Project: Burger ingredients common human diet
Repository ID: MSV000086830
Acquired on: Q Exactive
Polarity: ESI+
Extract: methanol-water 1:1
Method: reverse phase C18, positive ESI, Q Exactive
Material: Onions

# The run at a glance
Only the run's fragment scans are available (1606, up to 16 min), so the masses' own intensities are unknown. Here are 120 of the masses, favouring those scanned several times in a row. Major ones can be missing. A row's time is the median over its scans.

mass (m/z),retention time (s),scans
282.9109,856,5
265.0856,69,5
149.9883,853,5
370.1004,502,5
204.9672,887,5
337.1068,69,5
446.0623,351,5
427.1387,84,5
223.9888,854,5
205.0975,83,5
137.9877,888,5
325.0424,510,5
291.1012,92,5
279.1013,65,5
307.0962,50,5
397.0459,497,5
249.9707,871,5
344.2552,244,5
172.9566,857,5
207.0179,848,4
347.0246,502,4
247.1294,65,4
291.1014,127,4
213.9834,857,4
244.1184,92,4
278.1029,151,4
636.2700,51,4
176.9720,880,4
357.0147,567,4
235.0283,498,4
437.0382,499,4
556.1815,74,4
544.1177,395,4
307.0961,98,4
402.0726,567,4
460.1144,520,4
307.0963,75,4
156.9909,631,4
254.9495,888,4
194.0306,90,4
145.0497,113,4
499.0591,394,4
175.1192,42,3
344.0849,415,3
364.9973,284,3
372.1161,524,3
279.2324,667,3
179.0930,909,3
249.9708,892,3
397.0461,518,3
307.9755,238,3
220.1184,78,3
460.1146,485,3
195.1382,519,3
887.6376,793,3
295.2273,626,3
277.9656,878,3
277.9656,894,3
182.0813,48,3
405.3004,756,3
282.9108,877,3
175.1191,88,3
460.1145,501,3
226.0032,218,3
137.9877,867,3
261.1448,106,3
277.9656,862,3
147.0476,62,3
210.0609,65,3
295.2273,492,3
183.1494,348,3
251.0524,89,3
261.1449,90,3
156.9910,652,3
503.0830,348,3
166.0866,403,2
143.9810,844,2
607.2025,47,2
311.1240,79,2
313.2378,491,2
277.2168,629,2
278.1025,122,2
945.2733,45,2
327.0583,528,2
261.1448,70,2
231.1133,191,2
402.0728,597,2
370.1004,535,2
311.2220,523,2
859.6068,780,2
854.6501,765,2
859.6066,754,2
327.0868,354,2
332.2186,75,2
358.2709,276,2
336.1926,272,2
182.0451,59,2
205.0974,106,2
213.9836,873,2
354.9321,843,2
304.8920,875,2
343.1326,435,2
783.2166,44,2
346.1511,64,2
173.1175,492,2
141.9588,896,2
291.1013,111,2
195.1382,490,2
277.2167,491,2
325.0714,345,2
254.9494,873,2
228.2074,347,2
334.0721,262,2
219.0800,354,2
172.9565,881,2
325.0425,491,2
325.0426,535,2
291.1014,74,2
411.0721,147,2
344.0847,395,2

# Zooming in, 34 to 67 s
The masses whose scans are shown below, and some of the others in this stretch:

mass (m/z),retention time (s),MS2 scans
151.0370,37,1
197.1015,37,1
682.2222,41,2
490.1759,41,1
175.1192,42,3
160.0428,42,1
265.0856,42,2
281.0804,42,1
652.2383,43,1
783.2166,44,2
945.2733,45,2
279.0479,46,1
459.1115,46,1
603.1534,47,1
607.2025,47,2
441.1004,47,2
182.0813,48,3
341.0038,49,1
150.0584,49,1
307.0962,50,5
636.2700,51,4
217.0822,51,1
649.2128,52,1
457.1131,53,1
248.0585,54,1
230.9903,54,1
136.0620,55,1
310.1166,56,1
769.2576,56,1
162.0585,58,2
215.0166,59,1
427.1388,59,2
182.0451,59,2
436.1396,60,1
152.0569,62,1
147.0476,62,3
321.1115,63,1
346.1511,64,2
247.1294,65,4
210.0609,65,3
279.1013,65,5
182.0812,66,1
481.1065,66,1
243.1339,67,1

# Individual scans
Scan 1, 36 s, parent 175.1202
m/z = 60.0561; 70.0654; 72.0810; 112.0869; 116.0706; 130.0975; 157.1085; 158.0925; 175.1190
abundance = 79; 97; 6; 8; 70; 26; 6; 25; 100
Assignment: Tentatively Arginine, NC(N)=NCCCC(N)C(=O)O (C6H14N4O2, [M+H]+). (p = 0.70). Likely class: Carboxylic acids and derivatives.
Possible structures for C6H14N4O2 [M+H]+ (probability):
- Arginine, NC(N)=NCCCC(N)C(=O)O, p=70%
- something else, p=30%
Peak assignments:
- m/z 70.0654 C4H8N+
- m/z 72.0810 C4H10N+
- m/z 112.0869 C5H10N3+ (CH5NO2 lost)
- m/z 116.0706 C5H10NO2+ (CH5N3 lost)
- m/z 130.0975 C5H12N3O+ (CH3NO lost)
- m/z 157.1085 C6H13N4O+ (H2O lost)
- m/z 158.0925 C6H12N3O2+ (NH3 lost)
- m/z 175.1190 C6H15N4O2+ (precursor)

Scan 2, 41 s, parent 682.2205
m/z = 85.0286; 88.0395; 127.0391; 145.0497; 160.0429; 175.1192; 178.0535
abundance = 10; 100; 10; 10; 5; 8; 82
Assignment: Low-mass fragments fit 145.0497 C6H9O4+, 127.0391 C6H7O3+, 88.0395 C3H6NO2+, 85.0286 C4H5O2+.

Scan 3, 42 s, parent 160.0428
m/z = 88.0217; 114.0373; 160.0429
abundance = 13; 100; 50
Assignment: The ion is C6H10NO2S+. (p = 1.00).
Possible structures for C6H9NO2S [M+H]+ (probability):
- CC1=CSCC(C(=O)O)N1 (in silico), p=11%
- CC1=NC(C(=O)O)CCS1 (in silico), p=5%
- something else, p=84%
Peak assignments:
- m/z 88.0217 C3H6NS+ (C3H4O2 lost)
- m/z 114.0373 C5H8NS+ (CH2O2 lost)
- m/z 160.0429 C6H10NO2S+ (precursor)

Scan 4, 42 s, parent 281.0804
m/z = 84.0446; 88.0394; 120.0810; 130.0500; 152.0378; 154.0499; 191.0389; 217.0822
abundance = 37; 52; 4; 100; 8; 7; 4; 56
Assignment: The ion is C9H17N2O6S+. (p = 1.00).
Peak assignments:
- m/z 84.0446 C4H6NO+
- m/z 88.0394 C3H6NO2+
- m/z 120.0810 C8H10N+
- m/z 130.0500 C5H8NO3+
- m/z 152.0378 C4H10NO3S+
- m/z 154.0499 C7H8NO3+
- m/z 217.0822 C8H13N2O5+ (CH4OS lost)

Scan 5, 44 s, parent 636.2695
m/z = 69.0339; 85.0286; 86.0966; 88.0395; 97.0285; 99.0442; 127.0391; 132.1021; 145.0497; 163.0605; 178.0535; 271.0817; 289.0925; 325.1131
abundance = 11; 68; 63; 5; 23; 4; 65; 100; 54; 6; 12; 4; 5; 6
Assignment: Low-mass fragments fit 163.0605 C6H11O5+, 145.0497 C6H9O4+, 132.1021 C6H14NO2+, 127.0391 C6H7O3+, 97.0285 C5H5O2+, 88.0395 C3H6NO2+, 86.0966 C5H12N+, 85.0286 C4H5O2+, 69.0339 C4H5O+.

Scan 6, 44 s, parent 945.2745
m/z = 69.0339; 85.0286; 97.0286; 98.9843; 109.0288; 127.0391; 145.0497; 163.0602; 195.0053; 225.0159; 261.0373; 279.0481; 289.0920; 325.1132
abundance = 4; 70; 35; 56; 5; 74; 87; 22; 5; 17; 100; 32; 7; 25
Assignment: Low-mass fragments fit 163.0602 C6H11O5+, 145.0497 C6H9O4+, 127.0391 C6H7O3+, 97.0286 C5H5O2+, 85.0286 C4H5O2+.

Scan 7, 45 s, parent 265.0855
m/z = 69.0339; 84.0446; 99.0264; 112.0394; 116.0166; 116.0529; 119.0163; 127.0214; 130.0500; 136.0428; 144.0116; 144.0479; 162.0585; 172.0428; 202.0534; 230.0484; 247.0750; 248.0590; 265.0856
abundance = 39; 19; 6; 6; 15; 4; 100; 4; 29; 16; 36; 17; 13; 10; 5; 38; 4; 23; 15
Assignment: The ion is C9H17N2O5S+. (p = 0.99). Likely class: Carboxylic acids and derivatives.
Peak assignments:
- m/z 69.0339 C4H5O+
- m/z 84.0446 C4H6NO+
- m/z 99.0264 C5H7S+
- m/z 112.0394 C5H6NO2+
- m/z 116.0166 C4H6NOS+
- m/z 116.0529 C5H10NS+
- m/z 119.0163 C4H7O2S+
- m/z 127.0214 C6H7OS+
- m/z 130.0500 C5H8NO3+
- m/z 136.0428 C4H10NO2S+
- m/z 144.0116 C5H6NO2S+
- m/z 144.0479 C6H10NOS+
- m/z 162.0585 C6H12NO2S+
- m/z 172.0428 C7H10NO2S+ (C2H7NO3 lost)
- m/z 202.0534 C8H12NO3S+ (CH5NO2 lost)
- m/z 230.0484 C9H12NO4S+ (H2O + NH3 lost)
- m/z 247.0750 C9H15N2O4S+ (H2O lost)
- m/z 248.0590 C9H14NO5S+ (NH3 lost)
- m/z 265.0856 C9H17N2O5S+ (precursor)

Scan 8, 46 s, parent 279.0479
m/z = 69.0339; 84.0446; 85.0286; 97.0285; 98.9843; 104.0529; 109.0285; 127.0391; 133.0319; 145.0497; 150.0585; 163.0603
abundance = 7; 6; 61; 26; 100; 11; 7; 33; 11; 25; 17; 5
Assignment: The ion is C6H16O10P+. (p = 0.99). Likely class: Organic phosphoric acids and derivatives.
Peak assignments:
- m/z 69.0339 C4H5O+
- m/z 85.0286 C4H5O2+
- m/z 97.0285 C5H5O2+
- m/z 98.9843 H4O4P+
- m/z 109.0285 C6H5O2+
- m/z 127.0391 C6H7O3+
- m/z 145.0497 C6H9O4+

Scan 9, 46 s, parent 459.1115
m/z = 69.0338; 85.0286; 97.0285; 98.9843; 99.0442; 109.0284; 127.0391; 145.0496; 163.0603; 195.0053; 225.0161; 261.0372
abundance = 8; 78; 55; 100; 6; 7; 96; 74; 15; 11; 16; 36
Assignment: Tentative composition C12H28O16P+. Another ion of the same compound would help confirm this. (p = 0.87).
Peak assignments:
- m/z 69.0338 C4H5O+
- m/z 85.0286 C4H5O2+
- m/z 97.0285 C5H5O2+
- m/z 98.9843 H4O4P+
- m/z 99.0442 C5H7O2+
- m/z 109.0284 C6H5O2+
- m/z 127.0391 C6H7O3+
- m/z 145.0496 C6H9O4+
- m/z 163.0603 C6H11O5+
- m/z 195.0053 C5H8O6P+
- m/z 225.0161 C6H10O7P+
- m/z 261.0372 C6H14O9P+

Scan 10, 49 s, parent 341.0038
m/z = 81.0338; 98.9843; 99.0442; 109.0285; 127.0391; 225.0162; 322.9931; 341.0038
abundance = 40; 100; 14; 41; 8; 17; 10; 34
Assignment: Ion C6H15O12P2+, likely [M+H]+ of C6H14O12P2; structure open. (p = 0.97).
Possible structures for C6H14O12P2 [M+H]+ (probability):
- 1,6-di-O-phosphono-fructose, O=C(COP(=O)(O)O)C(O)C(O)C(O)COP(=O)(O)O, p=16%
- Fosfructose, O=P(O)(O)OCC1OC(O)(COP(=O)(O)O)C(O)C1O, p=14%
- 1D-Myo-inositol 1,3-bisphosphate, O=P(O)(O)OC1C(O)C(O)C(O)C(OP(=O)(O)O)C1O, p=9%
- Glucose-1,6-diphosphate, O=P(O)(O)OCC1OC(OP(=O)(O)O)C(O)C(O)C1O, p=7%
- O=P(O)(O)OCC1OC(O)C(OP(=O)(O)O)C(O)C1O (in silico), p=4%
- something else, p=50%
Peak assignments:
- m/z 81.0338 C5H5O+
- m/z 98.9843 H4O4P+
- m/z 99.0442 C5H7O2+
- m/z 109.0285 C6H5O2+
- m/z 127.0391 C6H7O3+
- m/z 322.9931 C6H13O11P2+ (H2O lost)
- m/z 341.0038 C6H15O12P2+ (precursor)

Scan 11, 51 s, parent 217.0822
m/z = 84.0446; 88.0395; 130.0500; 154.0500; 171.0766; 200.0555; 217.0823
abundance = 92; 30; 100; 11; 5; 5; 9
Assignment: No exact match. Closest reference: Glutamylglycine, NC(CCC(=O)NCC(=O)O)C(=O)O ([M+H]+ 205.0819), shifted by +12.0000 (+C). Formula C8H12N2O5, [M+H]+. The link is tentative.
Peak assignments:
- m/z 84.0446 C4H6NO+
- m/z 88.0395 C3H6NO2+
- m/z 130.0500 C5H8NO3+ (C3H5NO2 lost)
- m/z 154.0500 C7H8NO3+ (CH5NO2 lost)
- m/z 171.0766 C7H11N2O3+ (CH2O2 lost)
- m/z 200.0555 C8H10NO5+ (NH3 lost)
- m/z 217.0823 C8H13N2O5+ (precursor)

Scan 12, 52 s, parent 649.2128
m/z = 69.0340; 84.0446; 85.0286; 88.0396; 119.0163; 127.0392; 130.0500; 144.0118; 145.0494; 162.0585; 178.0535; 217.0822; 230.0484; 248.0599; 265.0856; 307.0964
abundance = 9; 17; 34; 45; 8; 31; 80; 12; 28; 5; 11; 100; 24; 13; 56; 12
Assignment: Low-mass fragments fit 130.0500 C5H8NO3+, 127.0392 C6H7O3+, 88.0396 C3H6NO2+, 85.0286 C4H5O2+, 84.0446 C4H6NO+, 69.0340 C4H5O+.

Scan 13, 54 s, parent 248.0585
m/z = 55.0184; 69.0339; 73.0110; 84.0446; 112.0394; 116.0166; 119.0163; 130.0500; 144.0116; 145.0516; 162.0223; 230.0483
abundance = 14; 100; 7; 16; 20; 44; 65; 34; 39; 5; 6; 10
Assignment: The ion is C9H14NO5S+. Another ion of the same compound would help confirm this. (p = 0.94).
Peak assignments:
- m/z 55.0184 C3H3O+
- m/z 69.0339 C4H5O+
- m/z 73.0110 C3H5S+
- m/z 84.0446 C4H6NO+
- m/z 112.0394 C5H6NO2+
- m/z 116.0166 C4H6NOS+
- m/z 119.0163 C4H7O2S+
- m/z 130.0500 C5H8NO3+
- m/z 144.0116 C5H6NO2S+
- m/z 162.0223 C5H8NO3S+ (C4H6O2 lost)
- m/z 230.0483 C9H12NO4S+ (H2O lost)

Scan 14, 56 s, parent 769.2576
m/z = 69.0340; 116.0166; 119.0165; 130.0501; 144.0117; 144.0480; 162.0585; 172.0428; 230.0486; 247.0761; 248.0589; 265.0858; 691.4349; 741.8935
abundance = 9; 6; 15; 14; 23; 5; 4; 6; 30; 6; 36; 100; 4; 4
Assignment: Low-mass fragments fit 130.0501 C5H8NO3+, 69.0340 C4H5O+.

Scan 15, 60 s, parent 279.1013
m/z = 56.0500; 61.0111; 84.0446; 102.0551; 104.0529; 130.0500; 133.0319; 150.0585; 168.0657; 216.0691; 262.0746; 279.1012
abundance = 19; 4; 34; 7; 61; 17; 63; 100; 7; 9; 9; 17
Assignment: Level 2: gamma-Glutamylmethionine | C10H18N2O5S | [M+H]+ | CSCCC(N=C(O)CCC(N)C(=O)O)C(=O)O.
Peak assignments:
- m/z 56.0500 C3H6N+
- m/z 61.0111 C2H5S+
- m/z 84.0446 C4H6NO+
- m/z 102.0551 C4H8NO2+ from *CCC(N)C(=O)O
- m/z 104.0529 C4H10NS+
- m/z 130.0500 C5H8NO3+
- m/z 133.0319 C5H9O2S+ from *C(CCSC)C(=O)O
- m/z 150.0585 C5H12NO2S+
- m/z 168.0657 C8H10NO3+
- m/z 216.0691 C9H14NO3S+ (CH5NO2 lost)
- m/z 262.0746 C10H16NO5S+ (NH3 lost)
- m/z 279.1012 C10H19N2O5S+ (precursor)

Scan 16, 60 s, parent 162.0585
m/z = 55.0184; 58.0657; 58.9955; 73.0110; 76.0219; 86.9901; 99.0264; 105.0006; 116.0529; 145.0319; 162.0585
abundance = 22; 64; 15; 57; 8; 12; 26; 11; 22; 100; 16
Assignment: The ion is C6H12NO2S+. (p = 1.00). Likely class: Carboxylic acids and derivatives.
Peak assignments:
- m/z 55.0184 C3H3O+
- m/z 58.0657 C3H8N+
- m/z 58.9955 C2H3S+
- m/z 73.0110 C3H5S+ (C3H7NO2 lost)
- m/z 76.0219 C2H6NS+ (C4H6O2 lost)
- m/z 86.9901 C3H3OS+ (C3H9NO lost)
- m/z 99.0264 C5H7S+ (CH5NO2 lost)
- m/z 105.0006 C3H5O2S+ (C3H7N lost)
- m/z 116.0529 C5H10NS+ (CH2O2 lost)
- m/z 145.0319 C6H9O2S+ (NH3 lost)
- m/z 162.0585 C6H12NO2S+ (precursor)

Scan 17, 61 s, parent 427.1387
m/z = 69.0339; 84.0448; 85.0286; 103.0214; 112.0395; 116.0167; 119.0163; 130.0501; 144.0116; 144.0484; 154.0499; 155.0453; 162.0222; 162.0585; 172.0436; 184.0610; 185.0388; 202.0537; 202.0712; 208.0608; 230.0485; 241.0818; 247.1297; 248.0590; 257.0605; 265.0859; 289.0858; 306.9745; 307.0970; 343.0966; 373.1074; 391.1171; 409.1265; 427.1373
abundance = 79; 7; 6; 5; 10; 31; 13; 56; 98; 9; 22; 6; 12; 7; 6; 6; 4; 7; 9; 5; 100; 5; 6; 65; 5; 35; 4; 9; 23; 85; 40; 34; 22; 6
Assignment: Ion C15H27N2O10S+, likely [M+H]+ of C15H26N2O10S; structure open. (p = 0.87).
Peak assignments:
- m/z 69.0339 C4H5O+
- m/z 84.0448 C4H6NO+
- m/z 85.0286 C4H5O2+
- m/z 103.0214 C4H7OS+
- m/z 112.0395 C5H6NO2+
- m/z 116.0167 C4H6NOS+
- m/z 119.0163 C4H7O2S+
- m/z 130.0501 C5H8NO3+
- m/z 144.0116 C5H6NO2S+
- m/z 144.0484 C6H10NOS+
- m/z 154.0499 C7H8NO3+
- m/z 155.0453 C6H7N2O3+
- m/z 162.0222 C5H8NO3S+
- m/z 162.0585 C6H12NO2S+
- m/z 172.0436 C7H10NO2S+
- m/z 184.0610 C8H10NO4+
- m/z 202.0537 C8H12NO3S+
- m/z 202.0712 C8H12NO5+
- m/z 208.0608 C10H10NO4+
- m/z 230.0485 C9H12NO4S+
- m/z 241.0818 C10H13N2O5+
- m/z 247.1297 C10H19N2O5+
- m/z 248.0590 C9H14NO5S+
- m/z 265.0859 C9H17N2O5S+
- m/z 289.0858 C11H17N2O5S+
- m/z 307.0970 C11H19N2O6S+
- m/z 343.0966 C14H19N2O6S+
- m/z 373.1074 C15H21N2O7S+ (3 H2O lost)
- m/z 391.1171 C15H23N2O8S+ (2 H2O lost)
- m/z 427.1373 C15H27N2O10S+ (precursor)

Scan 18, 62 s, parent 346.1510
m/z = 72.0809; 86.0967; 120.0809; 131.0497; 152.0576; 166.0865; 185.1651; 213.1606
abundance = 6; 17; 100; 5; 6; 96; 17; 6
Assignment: Precursor loses C6H12O6 to 166.0865. Low-mass fragments fit 120.0809 C8H10N+, 86.0967 C5H12N+, 72.0809 C4H10N+.

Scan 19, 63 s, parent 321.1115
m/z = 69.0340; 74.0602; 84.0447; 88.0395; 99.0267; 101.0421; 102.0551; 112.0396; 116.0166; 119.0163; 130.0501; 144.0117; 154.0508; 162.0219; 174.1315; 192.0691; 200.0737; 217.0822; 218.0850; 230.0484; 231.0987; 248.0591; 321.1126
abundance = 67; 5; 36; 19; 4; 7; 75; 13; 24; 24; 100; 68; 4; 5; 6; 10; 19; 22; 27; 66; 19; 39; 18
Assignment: The ion is C12H21N2O6S+. (p = 0.92).
Peak assignments:
- m/z 69.0340 C4H5O+
- m/z 74.0602 C3H8NO+
- m/z 84.0447 C4H6NO+
- m/z 88.0395 C3H6NO2+
- m/z 99.0267 C5H7S+
- m/z 101.0421 C5H9S+
- m/z 102.0551 C4H8NO2+
- m/z 112.0396 C5H6NO2+
- m/z 116.0166 C4H6NOS+
- m/z 119.0163 C4H7O2S+
- m/z 130.0501 C5H8NO3+
- m/z 144.0117 C5H6NO2S+
- m/z 154.0508 C7H8NO3+
- m/z 162.0219 C5H8NO3S+
- m/z 174.1315 C9H20NS+
- m/z 192.0691 C7H14NO3S+
- m/z 200.0737 C9H14NO2S+
- m/z 217.0822 C8H13N2O5+
- m/z 218.0850 C9H16NO3S+
- m/z 230.0484 C9H12NO4S+ (C3H9NO2 lost)
- m/z 231.0987 C9H15N2O5+ (C3H6OS lost)
- m/z 248.0591 C9H14NO5S+ (C3H7NO lost)
- m/z 321.1126 C12H21N2O6S+ (precursor)

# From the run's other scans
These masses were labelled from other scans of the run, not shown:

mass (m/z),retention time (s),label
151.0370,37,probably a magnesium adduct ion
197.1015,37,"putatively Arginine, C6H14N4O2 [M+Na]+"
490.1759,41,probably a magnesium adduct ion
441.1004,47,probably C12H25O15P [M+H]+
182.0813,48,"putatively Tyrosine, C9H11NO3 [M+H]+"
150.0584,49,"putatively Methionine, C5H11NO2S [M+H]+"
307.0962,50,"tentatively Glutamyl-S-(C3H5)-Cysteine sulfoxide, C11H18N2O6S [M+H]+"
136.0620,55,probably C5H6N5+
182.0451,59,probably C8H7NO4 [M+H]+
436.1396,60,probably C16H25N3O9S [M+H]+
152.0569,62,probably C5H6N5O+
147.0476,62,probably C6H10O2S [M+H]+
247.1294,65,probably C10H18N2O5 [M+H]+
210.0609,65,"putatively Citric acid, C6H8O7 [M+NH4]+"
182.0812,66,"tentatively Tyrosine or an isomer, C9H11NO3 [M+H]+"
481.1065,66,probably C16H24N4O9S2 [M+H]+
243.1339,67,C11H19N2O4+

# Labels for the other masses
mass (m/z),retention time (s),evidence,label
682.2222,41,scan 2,no label
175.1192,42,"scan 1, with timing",probably [M+H]+ of the molecule that gives 197.1015 (putatively Arginine)
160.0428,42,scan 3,C6H10NO2S+
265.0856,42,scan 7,C9H17N2O5S+
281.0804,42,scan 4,C9H17N2O6S+
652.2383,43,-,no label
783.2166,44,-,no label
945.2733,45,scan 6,no label
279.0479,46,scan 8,C6H16O10P+
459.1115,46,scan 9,tentatively C12H28O16P+
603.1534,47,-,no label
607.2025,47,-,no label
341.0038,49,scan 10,probably C6H14O12P2 [M+H]+
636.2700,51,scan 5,no label
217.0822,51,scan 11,probably C8H12N2O5 [M+H]+
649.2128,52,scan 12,no label
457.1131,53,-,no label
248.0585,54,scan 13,probably C9H14NO5S+
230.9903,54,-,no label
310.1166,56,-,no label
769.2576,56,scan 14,no label
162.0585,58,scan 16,C6H12NO2S+
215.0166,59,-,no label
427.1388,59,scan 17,probably C15H26N2O10S [M+H]+
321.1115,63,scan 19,C12H21N2O6S+
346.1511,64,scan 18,no label
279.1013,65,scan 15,"putatively gamma-Glutamylmethionine, C10H18N2O5S [M+H]+"

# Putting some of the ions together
- At 37 s, 2 masses probably come from one molecule, putatively Arginine (C6H14N4O2): 197.1015 [M+Na]+ and 175.1192 [M+H]+.